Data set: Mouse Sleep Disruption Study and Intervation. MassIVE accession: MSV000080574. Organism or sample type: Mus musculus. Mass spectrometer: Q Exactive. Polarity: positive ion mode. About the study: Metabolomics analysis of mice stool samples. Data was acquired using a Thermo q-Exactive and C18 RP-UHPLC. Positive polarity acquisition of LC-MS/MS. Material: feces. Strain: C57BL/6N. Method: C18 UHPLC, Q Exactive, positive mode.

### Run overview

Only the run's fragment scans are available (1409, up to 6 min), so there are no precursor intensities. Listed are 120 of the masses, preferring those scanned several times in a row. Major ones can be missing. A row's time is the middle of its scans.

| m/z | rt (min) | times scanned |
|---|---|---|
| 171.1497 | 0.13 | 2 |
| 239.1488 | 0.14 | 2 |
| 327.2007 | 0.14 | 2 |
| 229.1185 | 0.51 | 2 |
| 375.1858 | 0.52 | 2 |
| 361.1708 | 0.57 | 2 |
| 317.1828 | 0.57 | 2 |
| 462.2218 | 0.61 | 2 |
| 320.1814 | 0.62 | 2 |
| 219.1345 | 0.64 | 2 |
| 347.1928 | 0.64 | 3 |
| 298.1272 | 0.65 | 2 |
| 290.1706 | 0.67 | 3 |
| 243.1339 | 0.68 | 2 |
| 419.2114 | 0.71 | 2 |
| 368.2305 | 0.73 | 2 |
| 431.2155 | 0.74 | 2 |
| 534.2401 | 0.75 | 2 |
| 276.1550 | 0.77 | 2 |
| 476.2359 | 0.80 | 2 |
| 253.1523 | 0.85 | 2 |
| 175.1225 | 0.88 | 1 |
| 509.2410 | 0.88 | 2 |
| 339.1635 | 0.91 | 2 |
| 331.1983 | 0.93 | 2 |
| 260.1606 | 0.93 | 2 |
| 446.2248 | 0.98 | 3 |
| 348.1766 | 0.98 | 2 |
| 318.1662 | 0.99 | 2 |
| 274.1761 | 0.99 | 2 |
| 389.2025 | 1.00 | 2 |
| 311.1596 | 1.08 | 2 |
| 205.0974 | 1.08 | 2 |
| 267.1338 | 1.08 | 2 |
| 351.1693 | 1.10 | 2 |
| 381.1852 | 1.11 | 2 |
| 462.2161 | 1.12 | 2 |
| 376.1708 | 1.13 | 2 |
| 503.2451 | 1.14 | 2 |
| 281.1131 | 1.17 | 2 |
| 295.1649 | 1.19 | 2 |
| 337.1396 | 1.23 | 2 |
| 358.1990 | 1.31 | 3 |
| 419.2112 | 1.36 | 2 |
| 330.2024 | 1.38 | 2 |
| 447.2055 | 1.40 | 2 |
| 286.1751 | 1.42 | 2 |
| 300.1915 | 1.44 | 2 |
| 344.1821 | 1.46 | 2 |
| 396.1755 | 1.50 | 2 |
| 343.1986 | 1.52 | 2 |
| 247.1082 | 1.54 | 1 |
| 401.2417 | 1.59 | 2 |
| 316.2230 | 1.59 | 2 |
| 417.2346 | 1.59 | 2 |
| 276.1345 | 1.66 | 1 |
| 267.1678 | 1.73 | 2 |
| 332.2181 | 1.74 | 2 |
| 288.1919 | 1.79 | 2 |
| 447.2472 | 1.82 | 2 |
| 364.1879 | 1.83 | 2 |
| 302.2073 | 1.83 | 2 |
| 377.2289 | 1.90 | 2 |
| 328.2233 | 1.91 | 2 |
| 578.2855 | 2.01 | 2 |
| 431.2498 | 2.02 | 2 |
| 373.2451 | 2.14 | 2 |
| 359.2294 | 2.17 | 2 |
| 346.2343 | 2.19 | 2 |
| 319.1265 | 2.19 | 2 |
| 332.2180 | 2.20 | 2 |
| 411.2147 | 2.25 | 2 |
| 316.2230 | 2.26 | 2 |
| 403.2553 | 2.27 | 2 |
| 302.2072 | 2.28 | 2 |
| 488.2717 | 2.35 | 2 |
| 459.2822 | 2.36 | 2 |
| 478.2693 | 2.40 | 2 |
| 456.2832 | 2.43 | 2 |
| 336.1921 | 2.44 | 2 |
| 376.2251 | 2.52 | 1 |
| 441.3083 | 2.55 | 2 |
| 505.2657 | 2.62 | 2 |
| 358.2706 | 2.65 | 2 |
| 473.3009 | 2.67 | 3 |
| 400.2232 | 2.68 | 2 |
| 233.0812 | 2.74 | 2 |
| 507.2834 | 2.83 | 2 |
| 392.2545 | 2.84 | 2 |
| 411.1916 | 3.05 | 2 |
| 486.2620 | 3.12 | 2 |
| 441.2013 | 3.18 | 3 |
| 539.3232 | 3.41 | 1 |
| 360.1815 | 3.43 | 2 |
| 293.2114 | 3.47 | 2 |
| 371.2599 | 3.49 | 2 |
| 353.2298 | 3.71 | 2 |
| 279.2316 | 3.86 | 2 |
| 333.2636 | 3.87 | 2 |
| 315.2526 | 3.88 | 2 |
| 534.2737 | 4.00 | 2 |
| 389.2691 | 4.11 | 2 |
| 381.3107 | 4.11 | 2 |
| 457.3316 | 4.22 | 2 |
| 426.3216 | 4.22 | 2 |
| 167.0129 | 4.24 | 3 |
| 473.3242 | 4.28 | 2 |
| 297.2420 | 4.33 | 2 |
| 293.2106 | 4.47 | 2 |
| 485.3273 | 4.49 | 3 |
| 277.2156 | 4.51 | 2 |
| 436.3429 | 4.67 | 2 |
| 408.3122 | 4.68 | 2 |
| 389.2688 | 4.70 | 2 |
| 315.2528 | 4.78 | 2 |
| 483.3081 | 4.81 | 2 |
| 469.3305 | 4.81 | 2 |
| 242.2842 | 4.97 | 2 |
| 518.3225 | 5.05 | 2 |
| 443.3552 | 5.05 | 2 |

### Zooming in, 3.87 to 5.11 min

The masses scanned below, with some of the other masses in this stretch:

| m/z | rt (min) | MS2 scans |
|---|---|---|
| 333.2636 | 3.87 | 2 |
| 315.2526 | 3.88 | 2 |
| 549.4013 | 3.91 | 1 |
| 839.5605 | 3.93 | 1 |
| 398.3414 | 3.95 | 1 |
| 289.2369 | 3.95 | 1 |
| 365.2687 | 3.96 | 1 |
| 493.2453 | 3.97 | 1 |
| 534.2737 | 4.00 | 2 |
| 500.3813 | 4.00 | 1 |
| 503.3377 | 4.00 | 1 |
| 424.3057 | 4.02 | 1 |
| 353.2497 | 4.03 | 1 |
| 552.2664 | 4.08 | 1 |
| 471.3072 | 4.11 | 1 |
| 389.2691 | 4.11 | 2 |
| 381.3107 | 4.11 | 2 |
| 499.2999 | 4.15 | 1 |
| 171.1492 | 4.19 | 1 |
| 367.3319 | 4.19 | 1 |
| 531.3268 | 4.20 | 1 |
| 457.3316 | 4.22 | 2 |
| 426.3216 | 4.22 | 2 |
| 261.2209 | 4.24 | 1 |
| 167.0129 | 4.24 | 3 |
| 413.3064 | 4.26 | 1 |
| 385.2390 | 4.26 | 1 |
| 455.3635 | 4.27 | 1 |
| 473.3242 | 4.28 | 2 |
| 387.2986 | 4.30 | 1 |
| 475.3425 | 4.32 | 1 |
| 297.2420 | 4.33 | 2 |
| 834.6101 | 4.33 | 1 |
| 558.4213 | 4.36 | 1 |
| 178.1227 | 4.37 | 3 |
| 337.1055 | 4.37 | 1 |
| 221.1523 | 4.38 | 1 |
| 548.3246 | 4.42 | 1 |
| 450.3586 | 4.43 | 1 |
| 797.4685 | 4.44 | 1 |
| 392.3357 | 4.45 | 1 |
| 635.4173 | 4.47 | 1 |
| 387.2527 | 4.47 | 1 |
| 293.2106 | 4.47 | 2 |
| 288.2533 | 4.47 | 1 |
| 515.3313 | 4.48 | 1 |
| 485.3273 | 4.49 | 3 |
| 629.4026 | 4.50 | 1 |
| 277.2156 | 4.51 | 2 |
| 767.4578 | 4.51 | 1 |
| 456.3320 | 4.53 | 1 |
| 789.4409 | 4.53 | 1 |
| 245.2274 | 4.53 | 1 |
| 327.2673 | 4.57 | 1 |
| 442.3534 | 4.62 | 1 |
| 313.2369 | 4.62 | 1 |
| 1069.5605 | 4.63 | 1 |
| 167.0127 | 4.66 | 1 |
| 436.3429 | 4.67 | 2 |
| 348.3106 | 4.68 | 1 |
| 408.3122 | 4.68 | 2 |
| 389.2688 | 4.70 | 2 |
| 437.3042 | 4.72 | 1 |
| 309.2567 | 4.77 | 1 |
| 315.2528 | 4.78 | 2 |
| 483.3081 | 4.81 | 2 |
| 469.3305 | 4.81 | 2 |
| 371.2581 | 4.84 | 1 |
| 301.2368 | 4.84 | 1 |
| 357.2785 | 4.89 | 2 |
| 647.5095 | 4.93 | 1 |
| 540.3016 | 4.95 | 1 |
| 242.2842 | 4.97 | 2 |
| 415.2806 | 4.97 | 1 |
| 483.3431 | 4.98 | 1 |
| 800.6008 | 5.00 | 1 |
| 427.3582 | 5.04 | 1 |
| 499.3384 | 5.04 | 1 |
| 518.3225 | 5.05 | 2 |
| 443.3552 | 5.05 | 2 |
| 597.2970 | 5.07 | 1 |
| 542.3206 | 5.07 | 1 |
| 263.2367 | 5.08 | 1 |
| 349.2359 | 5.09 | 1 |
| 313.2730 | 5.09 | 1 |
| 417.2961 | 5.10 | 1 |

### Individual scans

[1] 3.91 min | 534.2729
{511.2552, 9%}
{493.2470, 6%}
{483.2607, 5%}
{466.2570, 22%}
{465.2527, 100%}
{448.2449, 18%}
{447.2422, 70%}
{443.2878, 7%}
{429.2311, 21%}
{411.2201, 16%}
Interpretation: Formula candidates: C25H44NO9S+, score 0.29.

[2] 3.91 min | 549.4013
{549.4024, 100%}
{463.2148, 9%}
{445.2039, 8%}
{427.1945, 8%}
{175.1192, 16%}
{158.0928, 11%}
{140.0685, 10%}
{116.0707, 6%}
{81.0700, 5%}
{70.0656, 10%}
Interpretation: Likely Arg-UDCA, CC(CCC(=O)NC(CCCNC(=N)N)C(=O)O)C1CCC2C3C(O)CC4CC(O)CCC4(C)C3CCC12C or a close isomer (C30H52N4O5, [M+H]+). Confidence 0.86. Likely class: Steroids and steroid derivatives.
Fragment ions: 70.0656: C4H8N+; 81.0700: C6H9+; 116.0707: C5H10NO2+; 140.0685: C5H8N4O+•; 158.0928: C6H12N3O2+; 175.1192: C6H15N4O2+; 549.4024: precursor

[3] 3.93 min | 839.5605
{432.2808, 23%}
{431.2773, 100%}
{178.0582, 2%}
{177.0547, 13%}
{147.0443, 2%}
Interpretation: Ion formula probably C48H80NaO10+. A better scan would help confirm this. Confidence 0.71.
Fragment ions: 177.0547: C10H9O3+

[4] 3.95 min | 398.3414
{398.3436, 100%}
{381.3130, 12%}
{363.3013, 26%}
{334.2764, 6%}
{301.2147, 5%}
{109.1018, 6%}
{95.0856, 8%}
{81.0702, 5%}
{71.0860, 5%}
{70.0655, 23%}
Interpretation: Ion formula probably C27H44NO+. A better scan would help confirm this.

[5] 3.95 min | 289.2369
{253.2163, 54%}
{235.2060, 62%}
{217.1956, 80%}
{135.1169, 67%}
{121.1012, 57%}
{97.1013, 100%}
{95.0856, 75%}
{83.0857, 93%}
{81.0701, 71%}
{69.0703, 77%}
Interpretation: Likely formula C16H32O4 ([M+H]+, ion C16H33O4+). Confidence 1.00. Likely class: Fatty Acyls.
Fragment ions: 69.0703: C5H9+; 81.0701: C6H9+; 83.0857: C6H11+; 95.0856: C7H11+; 97.1013: C7H13+; 121.1012: C9H13+; 135.1169: C10H15+; 217.1956: C16H25+; 235.2060: C16H27O+ loss of 3 H2O; 253.2163: C16H29O2+ loss of 2 H2O
Chance of each structure for C16H32O4 [M+H]+: 10,16-dihydroxyhexadecanoic acid, O=C(O)CCCCCCCCC(O)CCCCCCO (0.13); 9,16-dihydroxy-palmitic acid, O=C(O)CCCCCCCC(O)CCCCCCCO (0.05); 11,16-dihydroxyhexadecanoic acid, O=C(O)CCCCCCCCCC(O)CCCCCO (0.03); other (0.79)

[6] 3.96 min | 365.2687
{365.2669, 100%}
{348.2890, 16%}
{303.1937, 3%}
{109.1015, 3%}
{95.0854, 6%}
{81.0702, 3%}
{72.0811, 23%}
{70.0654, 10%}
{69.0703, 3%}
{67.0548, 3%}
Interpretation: Small ions: 109.1015 C8H13+, 95.0854 C7H11+, 81.0702 C6H9+, 72.0811 C4H10N+, 70.0654 C4H8N+, 69.0703 C5H9+, 67.0548 C5H7+.

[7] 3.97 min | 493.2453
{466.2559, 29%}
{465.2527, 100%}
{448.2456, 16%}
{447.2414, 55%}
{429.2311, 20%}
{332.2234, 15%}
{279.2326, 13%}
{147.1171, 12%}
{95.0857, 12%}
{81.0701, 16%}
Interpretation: Formula candidates: C27H33N4O5+, score 0.08. Mass differences fit CO to 465.2527, CH2O2 to 447.2414, CH2O2 + H2O to 429.2311. Small ions: 147.1171 C11H15+, 95.0857 C7H11+, 81.0701 C6H9+.

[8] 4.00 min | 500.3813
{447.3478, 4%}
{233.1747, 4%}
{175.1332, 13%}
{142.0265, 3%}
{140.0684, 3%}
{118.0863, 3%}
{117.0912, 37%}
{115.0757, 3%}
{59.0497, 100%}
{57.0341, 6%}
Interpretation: [M+NH4]+ of C24H50O9, probably PPG (8), CC(O)COC(C)COC(C)COC(C)COC(C)COC(C)COC(C)COC(C)CO. Confidence 0.72. Likely class: Organooxygen compounds.
Fragment ions: 57.0341: C3H5O+; 59.0497: C3H7O+; 117.0912: C6H13O2+; 175.1332: C9H19O3+; 233.1747: C12H25O4+
Chance of each structure for C24H50O9 [M+NH4]+: PPG (8), CC(O)COC(C)COC(C)COC(C)COC(C)COC(C)COC(C)COC(C)CO (0.72); CC(O)COC(C)COC(C)COC(C)COCC(C)OCC(C)OCC(C)OCC(C)O (0.06); other (0.22)

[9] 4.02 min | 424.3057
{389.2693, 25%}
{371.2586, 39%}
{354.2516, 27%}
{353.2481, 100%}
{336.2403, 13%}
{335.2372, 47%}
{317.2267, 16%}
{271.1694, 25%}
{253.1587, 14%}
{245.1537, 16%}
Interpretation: Tentatively 7-Ketodeoxycholic acid, CC(CCC(=O)O)C1CCC2C3C(=O)CC4CC(O)CCC4(C)C3CC(O)C12C (C24H38O5, [M+NH4]+). Confidence 0.66. Likely class: Steroids and steroid derivatives.
Fragment ions: 335.2372: C24H31O+; 353.2481: C24H33O2+; 371.2586: C24H35O3+ loss of 2 H2O + NH3; 389.2693: C24H37O4+ loss of H2O + NH3
Chance of each structure for C24H38O5 [M+NH4]+: 7-Ketodeoxycholic acid, CC(CCC(=O)O)C1CCC2C3C(=O)CC4CC(O)CCC4(C)C3CC(O)C12C (0.66); other (0.34)

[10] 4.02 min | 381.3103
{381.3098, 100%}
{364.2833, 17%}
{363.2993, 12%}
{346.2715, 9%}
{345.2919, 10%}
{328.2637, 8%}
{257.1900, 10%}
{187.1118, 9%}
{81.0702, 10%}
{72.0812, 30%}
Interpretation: Likely formula C22H40N2O3 ([M+H]+, ion C22H41N2O3+). A better scan would help confirm this. Confidence 0.80.
Fragment ions: 72.0812: C4H10N+; 81.0702: C6H9+; 187.1118: C13H15O+; 328.2637: C22H34NO+ loss of 2 H2O + NH3; 345.2919: C22H37N2O+ loss of 2 H2O; 363.2993: C22H39N2O2+ loss of H2O; 364.2833: C22H38NO3+ loss of NH3; 381.3098: precursor

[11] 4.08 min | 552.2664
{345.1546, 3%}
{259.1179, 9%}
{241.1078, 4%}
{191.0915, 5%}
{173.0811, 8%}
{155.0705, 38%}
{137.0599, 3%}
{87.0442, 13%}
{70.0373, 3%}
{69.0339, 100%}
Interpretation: [M+NH4]+ of C24H38O13, probably CC(O)CC(=O)OC(C)CC(=O)OC(C)CC(=O)OC(C)CC(=O)OC(C)CC(=O)OC(C)CC(=O)O. Confidence 0.79. Likely class: Carboxylic acids and derivatives.
Fragment ions: 69.0339: C4H5O+; 87.0442: C4H7O2+; 155.0705: C8H11O3+; 173.0811: C8H13O4+; 191.0915: C8H15O5+; 259.1179: C12H19O6+
Chance of each structure for C24H38O13 [M+NH4]+: CC(O)CC(=O)OC(C)CC(=O)OC(C)CC(=O)OC(C)CC(=O)OC(C)CC(=O)OC(C)CC(=O)O (0.79); other (0.21)

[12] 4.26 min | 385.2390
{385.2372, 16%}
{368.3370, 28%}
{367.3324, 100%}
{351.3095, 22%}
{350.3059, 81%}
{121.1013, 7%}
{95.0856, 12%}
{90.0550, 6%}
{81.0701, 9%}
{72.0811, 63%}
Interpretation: Small ions: 121.1013 C9H13+, 95.0856 C7H11+, 90.0550 C3H8NO2+, 81.0701 C6H9+, 72.0811 C4H10N+.

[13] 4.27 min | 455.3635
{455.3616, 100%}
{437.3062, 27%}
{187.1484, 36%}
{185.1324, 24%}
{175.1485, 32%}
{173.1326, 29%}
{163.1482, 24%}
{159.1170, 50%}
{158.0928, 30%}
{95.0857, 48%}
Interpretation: Formula candidates: C29H47N2O2+, score 0.35. Small ions: 173.1326 C13H17+, 163.1482 C12H19+, 159.1170 C12H15+, 95.0857 C7H11+.

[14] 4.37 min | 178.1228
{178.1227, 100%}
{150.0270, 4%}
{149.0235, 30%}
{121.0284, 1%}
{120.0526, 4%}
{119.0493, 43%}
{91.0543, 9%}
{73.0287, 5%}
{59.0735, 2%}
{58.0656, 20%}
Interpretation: Likely formula C11H16NO ([M]+, ion C11H16NO+). Confidence 0.89.
Fragment ions: 58.0656: C3H8N+; 91.0543: C7H7+ loss of C4H9NO; 119.0493: C8H7O+ loss of C3H9N; 178.1227: precursor

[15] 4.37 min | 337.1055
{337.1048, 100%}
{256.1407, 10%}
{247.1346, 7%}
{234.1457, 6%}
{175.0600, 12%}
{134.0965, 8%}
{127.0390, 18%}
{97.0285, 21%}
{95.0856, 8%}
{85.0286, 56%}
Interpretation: Ion formula probably C18H18NaO5+. A better scan would help confirm this. Confidence 0.77.
Fragment ions: 85.0286: C4H5O2+; 95.0856: C7H11+; 97.0285: C5H5O2+; 127.0390: C6H7O3+; 175.0600: C7H11O5+; 337.1048: precursor

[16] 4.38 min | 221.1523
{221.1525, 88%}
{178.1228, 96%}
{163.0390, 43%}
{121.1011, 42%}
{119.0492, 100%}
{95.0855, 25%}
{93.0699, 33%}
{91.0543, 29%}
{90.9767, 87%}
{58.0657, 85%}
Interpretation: The ion is C14H21O2+.

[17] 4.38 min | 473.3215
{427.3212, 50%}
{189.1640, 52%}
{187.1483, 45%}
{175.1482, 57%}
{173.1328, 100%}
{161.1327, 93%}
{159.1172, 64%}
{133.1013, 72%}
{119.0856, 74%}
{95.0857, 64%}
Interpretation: Formula candidates: C24H45N2O7+, score 0.21. Small ions: 173.1328 C13H17+, 161.1327 C12H17+, 159.1172 C12H15+, 133.1013 C10H13+, 119.0856 C9H11+, 95.0857 C7H11+.

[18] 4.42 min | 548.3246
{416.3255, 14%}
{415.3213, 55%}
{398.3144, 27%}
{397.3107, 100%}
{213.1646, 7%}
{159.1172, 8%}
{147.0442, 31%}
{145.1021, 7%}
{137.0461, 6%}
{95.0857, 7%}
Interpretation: Likely formula C27H46O8S ([M+NH4]+, ion C27H50NO8S+).

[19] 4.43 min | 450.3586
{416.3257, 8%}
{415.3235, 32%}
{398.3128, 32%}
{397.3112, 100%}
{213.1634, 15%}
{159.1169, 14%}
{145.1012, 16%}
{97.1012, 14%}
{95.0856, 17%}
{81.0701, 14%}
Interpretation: Likely formula C27H44O4 ([M+NH4]+, ion C27H48NO4+). Confidence 0.88. Likely class: Steroids and steroid derivatives.
Fragment ions: 81.0701: C6H9+; 95.0856: C7H11+; 97.1012: C7H13+; 145.1012: C11H13+; 159.1169: C12H15+; 213.1634: C16H21+; 397.3112: C27H41O2+ loss of 2 H2O + NH3; 415.3235: C27H43O3+ loss of H2O + NH3
Chance of each structure for C27H44O4 [M+NH4]+: 3beta,7alpha-Dihydroxy-5-cholestenoate, CC(CCCC(C)C1CCC2C3C(O)C=C4CC(O)CCC4(C)C3CCC12C)C(=O)O (0.17); CC(CCCC(C)C1CCC2C3=CCC4CC(O)CCC4(C)C3CC(O)C21C)C(=O)O (in silico) (0.03); other (0.80)

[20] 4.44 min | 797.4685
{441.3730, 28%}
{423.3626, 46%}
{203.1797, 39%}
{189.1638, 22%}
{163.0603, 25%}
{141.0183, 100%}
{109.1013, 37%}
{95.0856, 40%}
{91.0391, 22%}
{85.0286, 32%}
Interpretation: [M+H]+ of C42H68O14; a weak lead is Soyasaponin III, CC1(C)CC(O)C2(C)CCC3(C)C(=CCC4C5(C)CCC(OC6OC(C(=O)O)C(O)C(O)C6OC6OC(CO)C(O)C(O)C6O)C(C)(CO)C5CCC43C)C2C1 or something close to it. Confidence 0.52.
Fragment ions: 85.0286: C4H5O2+; 91.0391: C3H7O3+; 95.0856: C7H11+; 109.1013: C8H13+; 141.0183: C6H5O4+; 163.0603: C6H11O5+; 189.1638: C14H21+; 203.1797: C15H23+; 423.3626: C30H47O+; 441.3730: C30H49O2+
Chance of each structure for C42H68O14 [M+H]+: Soyasaponin III, CC1(C)CC(O)C2(C)CCC3(C)C(=CCC4C5(C)CCC(OC6OC(C(=O)O)C(O)C(O)C6OC6OC(CO)C(O)C(O)C6O)C(C)(CO)C5CCC43C)C2C1 (0.29); other (0.71)

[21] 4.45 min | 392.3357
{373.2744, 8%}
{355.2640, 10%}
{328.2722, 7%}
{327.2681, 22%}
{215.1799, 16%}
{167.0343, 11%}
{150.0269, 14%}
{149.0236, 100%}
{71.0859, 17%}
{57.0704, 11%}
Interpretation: Small ions: 71.0859 C5H11+, 57.0704 C4H9+.

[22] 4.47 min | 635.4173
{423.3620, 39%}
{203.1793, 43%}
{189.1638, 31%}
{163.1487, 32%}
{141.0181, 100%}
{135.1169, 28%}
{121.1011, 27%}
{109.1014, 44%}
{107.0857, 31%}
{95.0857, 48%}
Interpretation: Likely formula C36H58O9 ([M+H]+, ion C36H59O9+). Confidence 0.89.
Fragment ions: 95.0857: C7H11+; 107.0857: C8H11+; 109.1014: C8H13+; 121.1011: C9H13+; 135.1169: C10H15+; 141.0181: C6H5O4+; 163.1487: C12H19+; 189.1638: C14H21+; 203.1793: C15H23+; 423.3620: C30H47O+
Chance of each structure for C36H58O9 [M+H]+: soyasapogenol B 3-O-beta-glucuronide, CC1(C)CC(O)C2(C)CCC3(C)C(=CCC4C5(C)CCC(OC6OC(C(=O)O)C(O)C(O)C6O)C(C)(CO)C5CCC43C)C2C1 (0.17); other (0.83)

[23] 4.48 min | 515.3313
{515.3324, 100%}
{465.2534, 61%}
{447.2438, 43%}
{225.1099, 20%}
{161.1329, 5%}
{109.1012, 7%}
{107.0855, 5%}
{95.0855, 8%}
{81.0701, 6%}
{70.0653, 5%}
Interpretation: Ion formula probably C29H48NaO6+. A better scan would help confirm this.

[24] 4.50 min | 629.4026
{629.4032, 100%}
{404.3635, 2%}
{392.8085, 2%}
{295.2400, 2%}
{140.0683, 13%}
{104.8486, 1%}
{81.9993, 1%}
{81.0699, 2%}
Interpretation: The ion is C35H58NaO8+. Another ion of the same compound would help confirm this.

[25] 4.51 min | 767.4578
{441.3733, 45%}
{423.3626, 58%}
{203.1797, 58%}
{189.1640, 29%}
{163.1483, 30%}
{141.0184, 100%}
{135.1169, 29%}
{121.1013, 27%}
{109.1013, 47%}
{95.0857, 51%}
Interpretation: Likely Soyasaponin IV, CC1(C)CC(O)C2(C)CCC3(C)C(=CCC4C5(C)CCC(OC6OC(C(=O)O)C(O)C(O)C6OC6OCC(O)C(O)C6O)C(C)(CO)C5CCC43C)C2C1 or a close isomer (C41H66O13, [M+H]+). Confidence 0.89. Likely class: Prenol lipids.
Fragment ions: 95.0857: C7H11+; 109.1013: C8H13+; 121.1013: C9H13+; 135.1169: C10H15+; 141.0184: C6H5O4+; 163.1483: C12H19+; 189.1640: C14H21+; 203.1797: C15H23+; 423.3626: C30H47O+; 441.3733: C30H49O2+
Chance of each structure for C41H66O13 [M+H]+: Soyasaponin IV, CC1(C)CC(O)C2(C)CCC3(C)C(=CCC4C5(C)CCC(OC6OC(C(=O)O)C(O)C(O)C6OC6OCC(O)C(O)C6O)C(C)(CO)C5CCC43C)C2C1 (0.18); other (0.82)

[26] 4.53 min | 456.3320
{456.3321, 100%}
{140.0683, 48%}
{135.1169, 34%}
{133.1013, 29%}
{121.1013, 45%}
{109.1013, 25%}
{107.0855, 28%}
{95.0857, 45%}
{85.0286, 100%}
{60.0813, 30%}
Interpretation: Level 3: CAR 18:2;O2 | C25H45NO6 | [M+H]+.
Fragment ions: 60.0813: C3H10N+; 85.0286: C4H5O2+; 95.0857: C7H11+; 107.0855: C8H11+; 109.1013: C8H13+; 121.1013: C9H13+; 133.1013: C10H13+; 135.1169: C10H15+; 456.3321: precursor

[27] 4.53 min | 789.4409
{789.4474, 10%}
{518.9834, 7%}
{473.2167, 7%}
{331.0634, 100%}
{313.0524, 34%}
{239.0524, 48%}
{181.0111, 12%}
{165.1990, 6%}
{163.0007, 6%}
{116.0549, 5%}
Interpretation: Elutes with scan 25, and together they fit one molecule, C41H66O13, as [M+H]+ there and [M+Na]+ here. So this ion is probably C41H66NaO13+.
Fragment ions: 163.0007: C6H4NaO4+; 181.0111: C6H6NaO5+; 239.0524: C9H12NaO6+; 313.0524: C11H14NaO9+; 331.0634: C11H16NaO10+; 789.4474: precursor

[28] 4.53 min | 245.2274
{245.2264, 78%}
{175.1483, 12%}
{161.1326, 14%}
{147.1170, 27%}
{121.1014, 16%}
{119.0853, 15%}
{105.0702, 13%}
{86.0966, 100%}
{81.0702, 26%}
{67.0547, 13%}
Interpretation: Small ions: 161.1326 C12H17+, 147.1170 C11H15+, 121.1014 C9H13+, 119.0853 C9H11+, 105.0702 C8H9+, 81.0702 C6H9+, 67.0547 C5H7+.

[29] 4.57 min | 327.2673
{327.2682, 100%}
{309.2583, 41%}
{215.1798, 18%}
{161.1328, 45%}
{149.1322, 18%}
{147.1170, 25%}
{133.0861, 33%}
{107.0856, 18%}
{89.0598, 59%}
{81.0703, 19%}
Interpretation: Ion formula probably C23H35O+. A better scan would help confirm this. Confidence 0.76.
Fragment ions: 81.0703: C6H9+; 107.0856: C8H11+; 147.1170: C11H15+; 149.1322: C11H17+; 161.1328: C12H17+; 215.1798: C16H23+; 309.2583: C23H33+ loss of H2O; 327.2682: precursor
Chance of each structure: CC(CC=O)C1CCC2C3CCC4CC(O)CCC4(C)C3CC(O)C12C as [M+H-2H2O]+ (in silico) (0.04); C=C=CC(O)C1CCC2C3CCC4CC(O)CCC4(C)C3CCC12C as [M+H-H2O]+ (0.03); C=C1C=CCC23CCC4C(CCC5CC(O)CCC54C)C2CCC13 as [M+H]+ (0.03); other (0.90)

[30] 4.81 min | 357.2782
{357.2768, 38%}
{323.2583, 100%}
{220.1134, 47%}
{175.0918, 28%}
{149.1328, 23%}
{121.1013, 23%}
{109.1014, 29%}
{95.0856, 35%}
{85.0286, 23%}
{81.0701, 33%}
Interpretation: Small ions: 149.1328 C11H17+, 121.1013 C9H13+, 109.1014 C8H13+, 95.0856 C7H11+, 85.0286 C4H5O2+, 81.0701 C6H9+.

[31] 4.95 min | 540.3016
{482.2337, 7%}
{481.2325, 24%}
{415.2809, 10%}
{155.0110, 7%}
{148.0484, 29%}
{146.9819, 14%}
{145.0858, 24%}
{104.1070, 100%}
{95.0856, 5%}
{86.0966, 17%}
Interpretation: A weak lead: LPC 18:3, C26H48NO7P, [M+Na]+. Confidence 0.55.
Fragment ions: 86.0966: C5H12N+; 95.0856: C7H11+; 104.1070: C5H14NO+; 145.0858: C7H13O3+; 146.9819: C2H5NaO4P+; 481.2325: C23H39NaO7P+ loss of C3H9N

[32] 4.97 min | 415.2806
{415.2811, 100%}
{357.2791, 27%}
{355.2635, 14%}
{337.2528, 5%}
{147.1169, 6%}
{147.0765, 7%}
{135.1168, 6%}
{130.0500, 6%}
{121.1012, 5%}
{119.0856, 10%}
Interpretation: [M+Na]+ of C24H40O4. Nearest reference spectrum Deoxycholic acid, CC(CCC(=O)O)C1CCC2C3CCC4CC(O)CCC4(C)C3CC(O)C12C; the fit is partial, so an isomer is as likely. The spectrum does not separate it from CC(CCC(=O)O)C1CCC2C3CCC4C(O)C(O)CCC4(C)C3CCC12C. Class: Lipids and lipid-like molecules > Steroids and steroid derivatives.
Fragment ions: 119.0856: C9H11+; 121.1012: C9H13+; 135.1168: C10H15+; 147.1169: C11H15+; 355.2635: C24H35O2+; 415.2811: precursor

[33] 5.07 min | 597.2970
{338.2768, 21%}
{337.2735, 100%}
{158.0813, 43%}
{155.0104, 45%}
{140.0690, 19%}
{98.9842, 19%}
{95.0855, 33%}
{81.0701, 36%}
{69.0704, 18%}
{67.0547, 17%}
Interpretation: Small ions: 95.0855 C7H11+, 81.0701 C6H9+, 69.0704 C5H9+, 67.0547 C5H7+.

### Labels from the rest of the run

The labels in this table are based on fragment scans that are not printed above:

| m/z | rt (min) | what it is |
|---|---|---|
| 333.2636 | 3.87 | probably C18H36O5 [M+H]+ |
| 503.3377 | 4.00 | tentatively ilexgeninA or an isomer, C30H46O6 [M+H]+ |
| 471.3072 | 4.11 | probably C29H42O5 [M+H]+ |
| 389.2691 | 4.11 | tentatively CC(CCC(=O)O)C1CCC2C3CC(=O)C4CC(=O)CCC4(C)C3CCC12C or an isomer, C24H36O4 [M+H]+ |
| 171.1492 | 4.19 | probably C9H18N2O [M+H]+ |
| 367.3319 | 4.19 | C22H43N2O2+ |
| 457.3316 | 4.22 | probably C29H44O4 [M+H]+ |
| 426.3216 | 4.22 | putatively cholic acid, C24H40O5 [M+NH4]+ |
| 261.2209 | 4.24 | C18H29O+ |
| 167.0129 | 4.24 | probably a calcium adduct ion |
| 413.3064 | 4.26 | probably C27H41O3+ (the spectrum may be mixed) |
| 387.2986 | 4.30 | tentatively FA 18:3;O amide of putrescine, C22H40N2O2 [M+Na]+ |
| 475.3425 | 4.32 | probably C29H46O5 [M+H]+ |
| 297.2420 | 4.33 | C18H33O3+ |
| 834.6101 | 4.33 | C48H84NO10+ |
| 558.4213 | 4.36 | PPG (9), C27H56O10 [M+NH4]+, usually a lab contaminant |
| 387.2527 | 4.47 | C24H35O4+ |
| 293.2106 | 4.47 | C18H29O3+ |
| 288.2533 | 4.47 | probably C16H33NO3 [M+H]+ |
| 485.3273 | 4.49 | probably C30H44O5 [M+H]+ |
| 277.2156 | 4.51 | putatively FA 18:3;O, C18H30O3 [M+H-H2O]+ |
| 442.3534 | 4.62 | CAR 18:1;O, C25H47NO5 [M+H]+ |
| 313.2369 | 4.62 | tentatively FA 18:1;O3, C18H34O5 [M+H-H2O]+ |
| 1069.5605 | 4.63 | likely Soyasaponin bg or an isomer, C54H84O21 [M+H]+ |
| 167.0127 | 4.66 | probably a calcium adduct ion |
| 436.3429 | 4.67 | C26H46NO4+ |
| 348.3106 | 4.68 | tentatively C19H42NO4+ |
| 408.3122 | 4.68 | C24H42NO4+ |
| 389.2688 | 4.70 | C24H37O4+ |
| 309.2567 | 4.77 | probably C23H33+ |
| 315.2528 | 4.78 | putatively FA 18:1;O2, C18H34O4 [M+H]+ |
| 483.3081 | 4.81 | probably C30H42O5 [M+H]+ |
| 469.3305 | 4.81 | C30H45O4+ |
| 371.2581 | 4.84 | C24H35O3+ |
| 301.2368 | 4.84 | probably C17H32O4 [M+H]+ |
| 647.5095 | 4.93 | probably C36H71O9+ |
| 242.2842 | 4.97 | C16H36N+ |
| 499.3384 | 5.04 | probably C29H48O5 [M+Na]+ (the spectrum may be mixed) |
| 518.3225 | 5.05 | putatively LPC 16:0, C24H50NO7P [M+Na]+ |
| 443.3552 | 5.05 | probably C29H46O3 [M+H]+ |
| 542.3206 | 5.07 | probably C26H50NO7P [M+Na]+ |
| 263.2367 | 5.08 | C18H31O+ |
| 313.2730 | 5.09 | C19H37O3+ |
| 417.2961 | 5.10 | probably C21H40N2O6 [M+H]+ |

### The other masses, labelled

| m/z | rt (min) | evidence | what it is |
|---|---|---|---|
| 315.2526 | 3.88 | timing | probably [M+H-H2O]+ of the molecule that gives 333.2636 (C18H36O5) |
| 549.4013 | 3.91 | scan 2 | likely Arg-UDCA or an isomer, C30H52N4O5 [M+H]+ |
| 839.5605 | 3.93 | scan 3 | tentatively C48H80NaO10+ |
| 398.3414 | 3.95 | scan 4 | tentatively C27H44NO+ |
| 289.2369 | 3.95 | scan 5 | probably C16H32O4 [M+H]+ |
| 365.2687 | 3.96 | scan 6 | no label |
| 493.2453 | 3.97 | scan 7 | no label |
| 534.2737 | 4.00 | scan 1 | no label |
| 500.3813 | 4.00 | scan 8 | likely PPG (8), C24H50O9 [M+NH4]+, usually a lab contaminant |
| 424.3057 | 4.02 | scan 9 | tentatively 7-Ketodeoxycholic acid, C24H38O5 [M+NH4]+ |
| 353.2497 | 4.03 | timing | probably [M+H-2H2O]+ of the molecule that gives 389.2691 (C24H36O4) |
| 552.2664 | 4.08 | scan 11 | likely CC(O)CC(=O)OC(C)CC(=O)OC(C)CC(=O)OC(C)CC(=O)OC(C)CC(=O)OC(C)CC(=O)O, C24H38O13 [M+NH4]+, usually a lab contaminant |
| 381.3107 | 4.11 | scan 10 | probably C22H40N2O3 [M+H]+ |
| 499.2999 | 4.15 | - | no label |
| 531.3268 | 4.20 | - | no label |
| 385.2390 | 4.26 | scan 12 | no label |
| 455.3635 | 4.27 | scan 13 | no label |
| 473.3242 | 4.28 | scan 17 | no label |
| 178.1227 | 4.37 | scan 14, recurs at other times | probably C11H16NO [M]+ (perhaps background, or a peak's tail) |
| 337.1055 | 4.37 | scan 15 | tentatively C18H18NaO5+ |
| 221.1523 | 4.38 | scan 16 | probably C14H21O2+ |
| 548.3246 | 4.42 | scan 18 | probably C27H46O8S [M+NH4]+ |
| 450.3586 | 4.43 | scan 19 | probably C27H44O4 [M+NH4]+ |
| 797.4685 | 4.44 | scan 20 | tentatively Soyasaponin III or an isomer, C42H68O14 [M+H]+ |
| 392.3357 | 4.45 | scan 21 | no label |
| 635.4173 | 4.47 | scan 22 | probably C36H58O9 [M+H]+ |
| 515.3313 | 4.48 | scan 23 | tentatively C29H48NaO6+ |
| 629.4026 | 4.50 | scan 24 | probably C35H58NaO8+ |
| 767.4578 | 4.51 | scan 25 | likely Soyasaponin IV or an isomer, C41H66O13 [M+H]+ |
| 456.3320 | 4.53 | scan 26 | CAR 18:2;O2, C25H45NO6 [M+H]+ |
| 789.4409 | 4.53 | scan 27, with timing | probably [M+Na]+ of the molecule that gives 767.4578 (likely Soyasaponin IV or an isomer) |
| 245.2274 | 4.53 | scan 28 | no label |
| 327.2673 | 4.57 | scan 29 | tentatively C23H35O+ |
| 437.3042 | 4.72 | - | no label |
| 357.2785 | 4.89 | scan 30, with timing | probably [M+H-2H2O]+ of the molecule that gives 415.2806 (tentatively Deoxycholic acid or an isomer) |
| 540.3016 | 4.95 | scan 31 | tentatively LPC 18:3, C26H48NO7P [M+Na]+ |
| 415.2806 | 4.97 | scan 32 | tentatively Deoxycholic acid or an isomer, C24H40O4 [M+Na]+ |
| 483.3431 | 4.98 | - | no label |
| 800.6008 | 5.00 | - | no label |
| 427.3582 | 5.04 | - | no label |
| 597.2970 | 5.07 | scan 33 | no label |
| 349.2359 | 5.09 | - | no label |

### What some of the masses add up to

- At 3.87 min, 2 masses probably come from one molecule, C18H36O5: 333.2636 [M+H]+ and 315.2526 [M+H-H2O]+.
- At 4.11 min, 2 masses probably come from one molecule, tentatively CC(CCC(=O)O)C1CCC2C3CC(=O)C4CC(=O)CCC4(C)C3CCC12C or an isomer (C24H36O4): 389.2691 [M+H]+ and 353.2497 [M+H-2H2O]+.
- At 4.51 min, 2 masses probably come from one molecule, likely Soyasaponin IV or an isomer (C41H66O13): 767.4578 [M+H]+ and 789.4409 [M+Na]+.
- At 4.97 min, 2 masses probably come from one molecule, tentatively Deoxycholic acid or an isomer (C24H40O4): 415.2806 [M+Na]+ and 357.2785 [M+H-2H2O]+.